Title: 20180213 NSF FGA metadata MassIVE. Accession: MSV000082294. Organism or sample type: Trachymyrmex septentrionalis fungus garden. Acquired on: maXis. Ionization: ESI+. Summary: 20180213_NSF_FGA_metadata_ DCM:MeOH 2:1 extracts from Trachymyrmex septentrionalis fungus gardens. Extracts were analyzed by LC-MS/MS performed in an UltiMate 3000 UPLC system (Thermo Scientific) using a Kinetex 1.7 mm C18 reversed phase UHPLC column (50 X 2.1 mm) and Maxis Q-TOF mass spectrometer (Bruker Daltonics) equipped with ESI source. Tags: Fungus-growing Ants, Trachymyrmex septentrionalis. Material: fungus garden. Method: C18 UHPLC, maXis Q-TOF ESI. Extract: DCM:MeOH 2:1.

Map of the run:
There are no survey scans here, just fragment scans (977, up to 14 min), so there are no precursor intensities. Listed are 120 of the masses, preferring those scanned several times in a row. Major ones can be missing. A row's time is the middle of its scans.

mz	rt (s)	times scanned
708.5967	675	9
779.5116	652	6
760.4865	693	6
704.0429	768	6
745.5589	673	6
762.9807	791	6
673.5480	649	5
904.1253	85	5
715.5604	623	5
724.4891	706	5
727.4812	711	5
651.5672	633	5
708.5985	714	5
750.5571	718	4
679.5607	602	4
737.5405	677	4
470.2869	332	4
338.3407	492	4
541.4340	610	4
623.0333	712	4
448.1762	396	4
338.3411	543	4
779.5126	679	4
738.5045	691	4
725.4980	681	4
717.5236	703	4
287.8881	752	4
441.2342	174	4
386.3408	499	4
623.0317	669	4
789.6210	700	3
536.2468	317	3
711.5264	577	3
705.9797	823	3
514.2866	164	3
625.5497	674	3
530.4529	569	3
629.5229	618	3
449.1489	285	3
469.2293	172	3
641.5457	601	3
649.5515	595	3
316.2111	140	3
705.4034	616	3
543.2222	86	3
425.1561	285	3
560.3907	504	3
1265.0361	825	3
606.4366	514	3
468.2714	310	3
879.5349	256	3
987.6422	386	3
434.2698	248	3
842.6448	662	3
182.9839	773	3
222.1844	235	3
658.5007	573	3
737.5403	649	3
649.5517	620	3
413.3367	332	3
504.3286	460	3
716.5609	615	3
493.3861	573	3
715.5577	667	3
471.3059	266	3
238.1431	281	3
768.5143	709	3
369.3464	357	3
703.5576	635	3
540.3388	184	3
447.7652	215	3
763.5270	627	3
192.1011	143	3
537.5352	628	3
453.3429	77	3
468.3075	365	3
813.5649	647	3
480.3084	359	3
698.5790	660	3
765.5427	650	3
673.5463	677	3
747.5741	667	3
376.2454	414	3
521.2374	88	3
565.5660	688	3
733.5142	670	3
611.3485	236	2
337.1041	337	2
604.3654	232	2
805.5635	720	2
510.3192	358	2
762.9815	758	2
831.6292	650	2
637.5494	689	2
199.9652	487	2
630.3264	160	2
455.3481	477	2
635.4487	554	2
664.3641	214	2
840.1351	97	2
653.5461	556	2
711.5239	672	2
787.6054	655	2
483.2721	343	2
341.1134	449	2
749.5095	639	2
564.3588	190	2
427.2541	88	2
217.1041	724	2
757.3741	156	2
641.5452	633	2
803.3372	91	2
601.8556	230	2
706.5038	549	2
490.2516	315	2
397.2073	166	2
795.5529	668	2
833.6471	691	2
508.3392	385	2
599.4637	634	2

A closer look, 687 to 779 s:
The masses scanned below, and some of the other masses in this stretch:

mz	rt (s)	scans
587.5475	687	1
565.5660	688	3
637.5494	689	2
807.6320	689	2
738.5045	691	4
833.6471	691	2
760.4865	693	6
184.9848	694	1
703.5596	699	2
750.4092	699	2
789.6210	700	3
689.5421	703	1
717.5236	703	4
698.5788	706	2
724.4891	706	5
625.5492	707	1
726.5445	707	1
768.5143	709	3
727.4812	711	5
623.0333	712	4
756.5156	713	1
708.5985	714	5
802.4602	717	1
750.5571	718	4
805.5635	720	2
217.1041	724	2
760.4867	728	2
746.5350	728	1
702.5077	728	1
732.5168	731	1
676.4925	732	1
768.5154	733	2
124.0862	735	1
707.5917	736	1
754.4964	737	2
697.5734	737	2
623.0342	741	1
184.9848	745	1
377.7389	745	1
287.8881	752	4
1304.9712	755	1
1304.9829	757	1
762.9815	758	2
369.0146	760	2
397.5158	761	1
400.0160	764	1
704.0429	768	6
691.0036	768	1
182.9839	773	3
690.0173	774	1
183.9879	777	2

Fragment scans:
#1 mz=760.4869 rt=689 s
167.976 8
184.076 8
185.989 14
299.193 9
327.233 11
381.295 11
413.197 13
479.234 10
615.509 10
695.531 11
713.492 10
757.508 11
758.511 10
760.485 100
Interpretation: Tentative composition C41H72NNaO8P+. This spectrum alone may not be enough to confirm it.

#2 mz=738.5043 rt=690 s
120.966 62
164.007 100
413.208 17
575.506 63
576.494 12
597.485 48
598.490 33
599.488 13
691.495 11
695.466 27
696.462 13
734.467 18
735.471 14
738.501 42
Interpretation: Ion C39H74NNaO8P+, likely [M+Na]+ of C39H74NO8P; structure open. (p = 0.90). Likely class: Glycerophospholipids.
Peak formulas, by exact mass: m/z 164.007 C2H8NNaO4P+ | m/z 575.506 C37H67O4+ | m/z 695.466 C37H69NaO8P+ | m/z 738.501 C39H74NNaO8P+ (precursor)

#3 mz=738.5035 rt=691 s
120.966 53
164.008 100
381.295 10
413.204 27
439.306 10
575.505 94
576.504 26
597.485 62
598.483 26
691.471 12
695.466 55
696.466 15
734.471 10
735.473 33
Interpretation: Ion C39H74NNaO8P+, likely [M+Na]+ of C39H74NO8P; structure open. (p = 0.91). Likely class: Glycerophospholipids.
Peak formulas, by exact mass: m/z 164.008 C2H8NNaO4P+ | m/z 381.295 C21H42NaO4+ | m/z 413.204 C19H35NaO6P+ | m/z 691.471 C38H69NaO7P+ | m/z 695.466 C37H69NaO8P+

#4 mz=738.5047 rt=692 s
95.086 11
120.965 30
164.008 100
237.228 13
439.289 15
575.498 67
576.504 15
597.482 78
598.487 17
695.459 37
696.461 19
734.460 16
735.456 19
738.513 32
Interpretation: Ion C39H74NNaO8P+, likely [M+Na]+ of C39H74NO8P; structure open. (p = 0.90). Likely class: Glycerophospholipids.
Peak formulas, by exact mass: m/z 95.086 C7H11+ | m/z 164.008 C2H8NNaO4P+ | m/z 597.482 C37H66NaO4+ | m/z 695.459 C37H69NaO8P+ | m/z 696.461 C36H68NNaO8P+

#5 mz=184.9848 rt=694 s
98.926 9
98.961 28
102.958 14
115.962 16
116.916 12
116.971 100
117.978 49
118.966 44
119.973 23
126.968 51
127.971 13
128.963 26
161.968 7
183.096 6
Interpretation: Likely inorganic or metal-containing ion. (p = 0.80)

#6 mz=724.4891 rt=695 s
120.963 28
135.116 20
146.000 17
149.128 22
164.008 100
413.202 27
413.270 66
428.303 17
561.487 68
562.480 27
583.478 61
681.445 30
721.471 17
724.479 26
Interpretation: Tentative composition C38H72NNaO8P+.
Peak formulas, by exact mass: m/z 135.116 C10H15+ | m/z 146.000 C4H5NO3P+ | m/z 164.008 C2H8NNaO4P+ | m/z 583.478 C33H69NaO4P+ | m/z 681.445 C36H67NaO8P+

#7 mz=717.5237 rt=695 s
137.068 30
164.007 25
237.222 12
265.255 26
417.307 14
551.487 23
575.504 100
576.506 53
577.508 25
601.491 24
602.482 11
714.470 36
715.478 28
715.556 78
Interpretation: Losses from the precursor: C2H8NO4P to 576.506.

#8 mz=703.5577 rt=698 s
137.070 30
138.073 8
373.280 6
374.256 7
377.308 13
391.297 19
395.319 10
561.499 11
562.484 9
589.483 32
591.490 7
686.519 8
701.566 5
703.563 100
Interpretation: Tentative composition C40H76N2NaO6+. This ion alone may not settle the call. (p = 0.69).
Peak formulas, by exact mass: m/z 137.070 C7H9N2O+ | m/z 373.280 C21H38N2NaO2+ | m/z 391.297 C23H39N2O3+ | m/z 703.563 C40H76N2NaO6+ (precursor)

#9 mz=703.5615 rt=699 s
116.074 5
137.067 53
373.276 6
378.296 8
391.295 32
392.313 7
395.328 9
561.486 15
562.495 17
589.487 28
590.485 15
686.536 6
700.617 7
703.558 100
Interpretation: Tentative composition C40H76N2NaO6+. This ion alone may not settle the call. (p = 0.66).
Peak formulas, by exact mass: m/z 137.067 C5H10N2NaO+ | m/z 589.487 C34H66N2NaO4+ | m/z 686.536 C40H73NNaO6+ | m/z 703.558 C40H76N2NaO6+ (precursor)

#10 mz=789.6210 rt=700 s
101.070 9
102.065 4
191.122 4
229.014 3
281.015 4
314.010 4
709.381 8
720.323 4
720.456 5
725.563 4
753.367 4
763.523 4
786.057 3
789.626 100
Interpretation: Fragments with one fitting formula: 102.065 C3H8N3O+, 101.070 C4H9N2O+.

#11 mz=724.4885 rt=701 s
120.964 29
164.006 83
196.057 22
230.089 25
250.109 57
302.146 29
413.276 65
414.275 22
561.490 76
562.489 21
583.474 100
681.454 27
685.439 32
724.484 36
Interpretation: Tentative composition C38H72NNaO8P+.
Peak formulas, by exact mass: m/z 196.057 C7H11NNaO4+ | m/z 561.490 C36H65O4+ | m/z 724.484 C38H72NNaO8P+ (precursor)

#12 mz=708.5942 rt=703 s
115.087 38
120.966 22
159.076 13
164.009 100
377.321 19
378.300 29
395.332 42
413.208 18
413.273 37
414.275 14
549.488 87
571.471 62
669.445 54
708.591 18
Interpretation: Fragments with one fitting formula: 115.087 C5H11N2O+.

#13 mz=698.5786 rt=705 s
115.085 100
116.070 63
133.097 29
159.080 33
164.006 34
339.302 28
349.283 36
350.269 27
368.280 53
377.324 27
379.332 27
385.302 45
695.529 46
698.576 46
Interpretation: Fragments with one fitting formula: 116.070 C5H10NO2+, 115.085 C5H11N2O+.

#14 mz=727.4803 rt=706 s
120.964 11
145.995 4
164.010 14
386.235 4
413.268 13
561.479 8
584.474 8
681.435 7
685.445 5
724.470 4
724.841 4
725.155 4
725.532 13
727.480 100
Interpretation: Losses from the precursor: C2H6O to 681.435.

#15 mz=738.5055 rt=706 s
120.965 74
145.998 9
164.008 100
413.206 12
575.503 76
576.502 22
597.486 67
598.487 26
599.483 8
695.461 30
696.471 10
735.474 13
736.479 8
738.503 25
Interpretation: Ion C39H74NNaO8P+, likely [M+Na]+ of C39H74NO8P; structure open. (p = 0.90). Likely class: Glycerophospholipids.
Peak formulas, by exact mass: m/z 164.008 C2H8NNaO4P+ | m/z 695.461 C37H69NaO8P+ | m/z 738.503 C39H74NNaO8P+ (precursor)

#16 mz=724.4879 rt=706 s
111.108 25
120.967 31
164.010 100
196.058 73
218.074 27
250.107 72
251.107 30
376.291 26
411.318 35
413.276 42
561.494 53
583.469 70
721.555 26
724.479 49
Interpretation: Tentative composition C38H72NNaO8P+. (p = 0.58).
Peak formulas, by exact mass: m/z 120.967 C2H2O4P+ | m/z 250.107 C13H16NO4+ | m/z 251.107 C17H15O2+ | m/z 724.479 C38H72NNaO8P+ (precursor)

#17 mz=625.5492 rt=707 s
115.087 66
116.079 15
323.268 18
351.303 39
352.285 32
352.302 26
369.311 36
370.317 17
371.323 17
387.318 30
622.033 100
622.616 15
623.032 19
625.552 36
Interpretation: Composition C37H73N2O5+; not identified further. (p = 0.99). Likely class: Carboxylic acids and derivatives.
Peak formulas, by exact mass: m/z 115.087 C5H11N2O+ | m/z 323.268 C19H35N2O2+ | m/z 351.303 C21H39N2O2+ | m/z 352.285 C21H38NO3+ | m/z 369.311 C21H41N2O3+ | m/z 371.323 C21H43N2O3+ | m/z 387.318 C21H43N2O4+ | m/z 625.552 C37H73N2O5+ (precursor)

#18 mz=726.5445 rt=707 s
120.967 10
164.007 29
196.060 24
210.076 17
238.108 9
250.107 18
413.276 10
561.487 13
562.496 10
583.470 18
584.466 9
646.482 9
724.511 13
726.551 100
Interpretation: No confident match or formula.

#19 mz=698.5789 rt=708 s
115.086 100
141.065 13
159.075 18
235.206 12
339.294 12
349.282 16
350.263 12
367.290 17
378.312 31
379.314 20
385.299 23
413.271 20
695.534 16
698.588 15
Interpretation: Fragments with one fitting formula: 115.086 C5H11N2O+.

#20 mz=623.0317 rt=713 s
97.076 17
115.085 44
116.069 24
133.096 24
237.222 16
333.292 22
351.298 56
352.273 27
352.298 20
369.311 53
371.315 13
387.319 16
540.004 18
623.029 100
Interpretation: Fragments with one fitting formula: 133.096 C5H13N2O2+, 116.069 C5H10NO2+, 97.076 C5H9N2+.

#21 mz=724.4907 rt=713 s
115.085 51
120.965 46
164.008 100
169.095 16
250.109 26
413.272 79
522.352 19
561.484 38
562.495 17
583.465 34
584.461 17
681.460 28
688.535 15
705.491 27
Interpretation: Tentative composition C38H72NNaO8P+.
Peak formulas, by exact mass: m/z 164.008 C2H8NNaO4P+ | m/z 583.465 C36H64NaO4+

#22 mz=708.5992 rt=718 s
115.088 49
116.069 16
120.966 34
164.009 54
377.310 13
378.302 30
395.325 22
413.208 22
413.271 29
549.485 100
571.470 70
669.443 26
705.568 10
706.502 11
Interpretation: Fragments with one fitting formula: 116.069 C5H10NO2+, 115.088 C5H11N2O+.

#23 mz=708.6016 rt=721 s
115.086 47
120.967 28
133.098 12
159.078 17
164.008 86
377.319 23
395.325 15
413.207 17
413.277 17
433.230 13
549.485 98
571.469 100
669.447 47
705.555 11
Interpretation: Fragments with one fitting formula: 115.086 C5H11N2O+.

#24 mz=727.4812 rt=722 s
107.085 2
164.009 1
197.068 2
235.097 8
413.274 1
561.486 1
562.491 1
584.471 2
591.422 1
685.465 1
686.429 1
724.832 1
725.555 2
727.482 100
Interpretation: Fragments with one fitting formula: 107.085 C8H11+.

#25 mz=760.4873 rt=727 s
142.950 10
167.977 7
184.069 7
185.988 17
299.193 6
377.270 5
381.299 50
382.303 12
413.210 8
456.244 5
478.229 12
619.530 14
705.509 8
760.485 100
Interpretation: Unassigned.

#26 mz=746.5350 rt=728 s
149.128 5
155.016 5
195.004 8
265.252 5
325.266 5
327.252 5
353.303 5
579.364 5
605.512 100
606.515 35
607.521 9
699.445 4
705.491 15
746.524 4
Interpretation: Ion C40H77NO9P+, likely [M+H]+ of C40H76NO9P; structure open. (p = 0.80).
Peak formulas, by exact mass: m/z 195.004 C5H8O6P+ | m/z 265.252 C18H33O+ | m/z 327.252 C19H35O4+ | m/z 353.303 C22H41O3+ | m/z 579.364 C29H56O9P+ | m/z 605.512 C38H69O5+ | m/z 746.524 C40H77NO9P+ (precursor)

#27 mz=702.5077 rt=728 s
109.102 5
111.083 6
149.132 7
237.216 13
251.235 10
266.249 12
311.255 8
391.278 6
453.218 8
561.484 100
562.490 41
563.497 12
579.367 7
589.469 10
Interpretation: Lipid: PE 33:2 (C38H72NO8P, [M+H]+). Only the total of carbons and double bonds is known.
Peak formulas, by exact mass: m/z 149.132 C11H17+ | m/z 251.235 C17H31O+ | m/z 266.249 C17H32NO+ | m/z 311.255 C19H35O3+ | m/z 561.484 C36H65O4+

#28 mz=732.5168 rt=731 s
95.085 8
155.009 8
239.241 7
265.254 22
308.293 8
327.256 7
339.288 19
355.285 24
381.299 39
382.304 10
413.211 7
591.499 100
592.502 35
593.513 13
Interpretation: Likely the lipid PE 34:2;O (C39H74NO9P, [M+H]+). (p = 0.75).
Peak formulas, by exact mass: m/z 95.085 C7H11+ | m/z 265.254 C18H33O+ | m/z 308.293 C20H38NO+ | m/z 339.288 C21H39O3+ | m/z 355.285 C21H39O4+ | m/z 381.299 C23H41O4+ | m/z 591.499 C37H67O5+ | m/z 593.513 C37H69O5+

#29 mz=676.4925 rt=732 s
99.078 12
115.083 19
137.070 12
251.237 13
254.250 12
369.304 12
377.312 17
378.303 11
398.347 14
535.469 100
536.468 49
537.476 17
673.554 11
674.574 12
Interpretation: Fragments are those of a phosphatidylethanolamine. Mass fits PE 31:1, C36H70NO8P, as [M+H]+.
Peak formulas, by exact mass: m/z 251.237 C17H31O+ | m/z 535.469 C34H63O4+ | m/z 536.468 C33H62NO4+

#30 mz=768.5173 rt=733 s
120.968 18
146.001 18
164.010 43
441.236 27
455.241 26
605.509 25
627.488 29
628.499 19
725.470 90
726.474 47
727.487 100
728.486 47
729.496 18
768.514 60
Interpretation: Comes out with scan 26, and the two masses fit one molecule, C40H76NO9P, as [M+H]+ there and [M+Na]+ here. Without that clue: Losses from the precursor: C3H6 to 726.474.

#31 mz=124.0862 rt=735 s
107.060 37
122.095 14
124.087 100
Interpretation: Ion C6H10N3+, likely [M+H]+ of C6H9N3; structure open. (p = 0.86).
Candidates for C6H9N3 [M+H]+, with the chance of each: 0.22 benzene-1,3,5-triamine, Nc1cc(N)cc(N)c1 | 0.05 benzene-1,2,4-triamine, Nc1ccc(N)c(N)c1 | 0.05 2-amino-4,6-dimethylpyrimidine, Cc1cc(C)nc(N)n1 | 0.68 something else
Peak formulas, by exact mass: m/z 107.060 C6H7N2+ | m/z 124.087 C6H10N3+ (precursor)

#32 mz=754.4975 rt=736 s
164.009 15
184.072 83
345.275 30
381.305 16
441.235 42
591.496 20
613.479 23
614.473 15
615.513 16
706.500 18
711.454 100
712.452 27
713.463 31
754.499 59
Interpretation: Tentative composition C39H74NNaO9P+. This ion alone may not settle the call. (p = 0.76).
Peak formulas, by exact mass: m/z 345.275 C21H38NaO2+ | m/z 613.479 C37H66NaO5+ | m/z 711.454 C37H69NaO9P+ | m/z 712.452 C36H68NNaO9P+ | m/z 754.499 C39H74NNaO9P+ (precursor)

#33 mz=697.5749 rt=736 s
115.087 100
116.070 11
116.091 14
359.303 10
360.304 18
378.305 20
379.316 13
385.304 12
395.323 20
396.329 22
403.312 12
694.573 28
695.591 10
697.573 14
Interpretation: Fragments with one fitting formula: 116.070 C5H10NO2+, 115.087 C5H11N2O+.

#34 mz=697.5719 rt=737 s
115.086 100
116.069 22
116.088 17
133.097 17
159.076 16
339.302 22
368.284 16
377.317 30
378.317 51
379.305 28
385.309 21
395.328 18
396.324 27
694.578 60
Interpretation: Fragments with one fitting formula: 116.069 C5H10NO2+, 115.086 C5H11N2O+.

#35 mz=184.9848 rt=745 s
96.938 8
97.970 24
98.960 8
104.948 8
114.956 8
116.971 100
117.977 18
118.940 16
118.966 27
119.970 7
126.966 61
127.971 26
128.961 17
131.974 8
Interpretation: Likely inorganic or metal-containing ion. A better scan would help confirm this. (p = 0.78)

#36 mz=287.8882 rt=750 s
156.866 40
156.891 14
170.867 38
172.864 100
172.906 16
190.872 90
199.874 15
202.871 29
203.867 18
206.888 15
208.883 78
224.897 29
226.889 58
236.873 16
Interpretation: Likely inorganic or metal-containing ion. A better scan would help confirm this. (p = 0.78)

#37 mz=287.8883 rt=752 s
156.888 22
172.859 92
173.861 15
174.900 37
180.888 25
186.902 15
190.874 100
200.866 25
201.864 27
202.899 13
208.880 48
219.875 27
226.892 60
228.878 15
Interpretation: Likely inorganic or metal-containing ion. A better scan would help confirm this. (p = 0.78)

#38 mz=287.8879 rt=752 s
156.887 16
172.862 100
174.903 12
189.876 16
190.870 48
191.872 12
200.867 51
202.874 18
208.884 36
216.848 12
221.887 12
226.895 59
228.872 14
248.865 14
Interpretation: Likely inorganic or metal-containing ion. A better scan would help confirm this. (p = 0.78)

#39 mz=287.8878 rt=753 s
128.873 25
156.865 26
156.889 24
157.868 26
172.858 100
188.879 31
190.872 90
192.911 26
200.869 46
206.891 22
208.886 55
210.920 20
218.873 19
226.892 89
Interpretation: Likely inorganic or metal-containing ion. (p = 0.80)

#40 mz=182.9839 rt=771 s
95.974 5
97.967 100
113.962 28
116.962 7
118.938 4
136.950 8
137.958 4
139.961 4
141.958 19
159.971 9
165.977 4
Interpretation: Likely inorganic or metal-containing ion. (p = 0.80)

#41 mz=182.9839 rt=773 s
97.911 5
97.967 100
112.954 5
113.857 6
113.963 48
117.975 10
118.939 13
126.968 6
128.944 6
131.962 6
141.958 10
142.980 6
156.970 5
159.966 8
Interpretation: Likely inorganic or metal-containing ion. A better scan would help confirm this. (p = 0.78)

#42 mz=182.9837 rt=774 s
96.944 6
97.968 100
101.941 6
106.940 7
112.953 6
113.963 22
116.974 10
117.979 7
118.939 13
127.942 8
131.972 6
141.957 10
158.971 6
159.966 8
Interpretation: Likely inorganic or metal-containing ion. (p = 0.80)

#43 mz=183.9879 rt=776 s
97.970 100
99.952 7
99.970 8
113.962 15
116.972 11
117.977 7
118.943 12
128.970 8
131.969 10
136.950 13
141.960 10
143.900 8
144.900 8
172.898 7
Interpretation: Formula candidates: C7H6NOS2+, score 0.26.

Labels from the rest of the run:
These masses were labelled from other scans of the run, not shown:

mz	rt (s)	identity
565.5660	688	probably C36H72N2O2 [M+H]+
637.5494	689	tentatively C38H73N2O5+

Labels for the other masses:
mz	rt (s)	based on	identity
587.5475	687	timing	probably [M+Na]+ of the molecule that gives 565.5660 (C36H72N2O2)
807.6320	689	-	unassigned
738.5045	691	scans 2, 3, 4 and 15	probably C39H74NO8P [M+Na]+
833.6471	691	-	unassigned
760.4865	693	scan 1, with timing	tentatively C41H72NNaO8P+, though it may just be [M+2Na-H]+ of the molecule that gives 738.5045 (C39H74NO8P)
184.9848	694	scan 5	probably an inorganic or metal-containing ion
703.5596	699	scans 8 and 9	tentatively C40H76N2NaO6+
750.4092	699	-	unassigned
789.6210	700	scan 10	unassigned
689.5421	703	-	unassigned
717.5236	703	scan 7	unassigned
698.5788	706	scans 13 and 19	unassigned
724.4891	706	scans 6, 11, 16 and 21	tentatively C38H72NNaO8P+
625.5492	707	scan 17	C37H73N2O5+
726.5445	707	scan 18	unassigned
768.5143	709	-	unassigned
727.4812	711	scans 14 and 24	unassigned
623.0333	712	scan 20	unassigned
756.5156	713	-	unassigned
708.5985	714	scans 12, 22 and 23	unassigned
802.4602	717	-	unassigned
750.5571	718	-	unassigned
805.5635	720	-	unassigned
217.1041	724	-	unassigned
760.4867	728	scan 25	unassigned
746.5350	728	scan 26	probably C40H76NO9P [M+H]+
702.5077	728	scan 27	PE 33:2, C38H72NO8P [M+H]+
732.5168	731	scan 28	likely PE 34:2;O, C39H74NO9P [M+H]+
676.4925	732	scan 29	PE 31:1, C36H70NO8P [M+H]+
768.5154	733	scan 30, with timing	probably [M+Na]+ of the molecule that gives 746.5350 (C40H76NO9P)
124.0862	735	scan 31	probably C6H9N3 [M+H]+
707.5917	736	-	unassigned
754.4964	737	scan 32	tentatively C39H74NNaO9P+
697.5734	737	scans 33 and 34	unassigned
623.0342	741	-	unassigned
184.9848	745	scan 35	probably an inorganic or metal-containing ion
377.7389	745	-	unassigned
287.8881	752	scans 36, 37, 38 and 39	probably an inorganic or metal-containing ion
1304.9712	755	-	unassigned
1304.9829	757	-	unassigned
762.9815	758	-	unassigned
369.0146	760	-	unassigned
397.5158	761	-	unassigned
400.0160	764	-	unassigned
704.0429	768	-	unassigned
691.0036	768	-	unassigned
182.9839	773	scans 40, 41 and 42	probably an inorganic or metal-containing ion
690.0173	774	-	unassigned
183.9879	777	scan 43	unassigned

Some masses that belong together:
- At 688 s, 2 masses probably come from one molecule, C36H72N2O2: 565.5660 [M+H]+ and 587.5475 [M+Na]+.
- At 728 s, 2 masses probably come from one molecule, C40H76NO9P: 746.5350 [M+H]+ and 768.5154 [M+Na]+.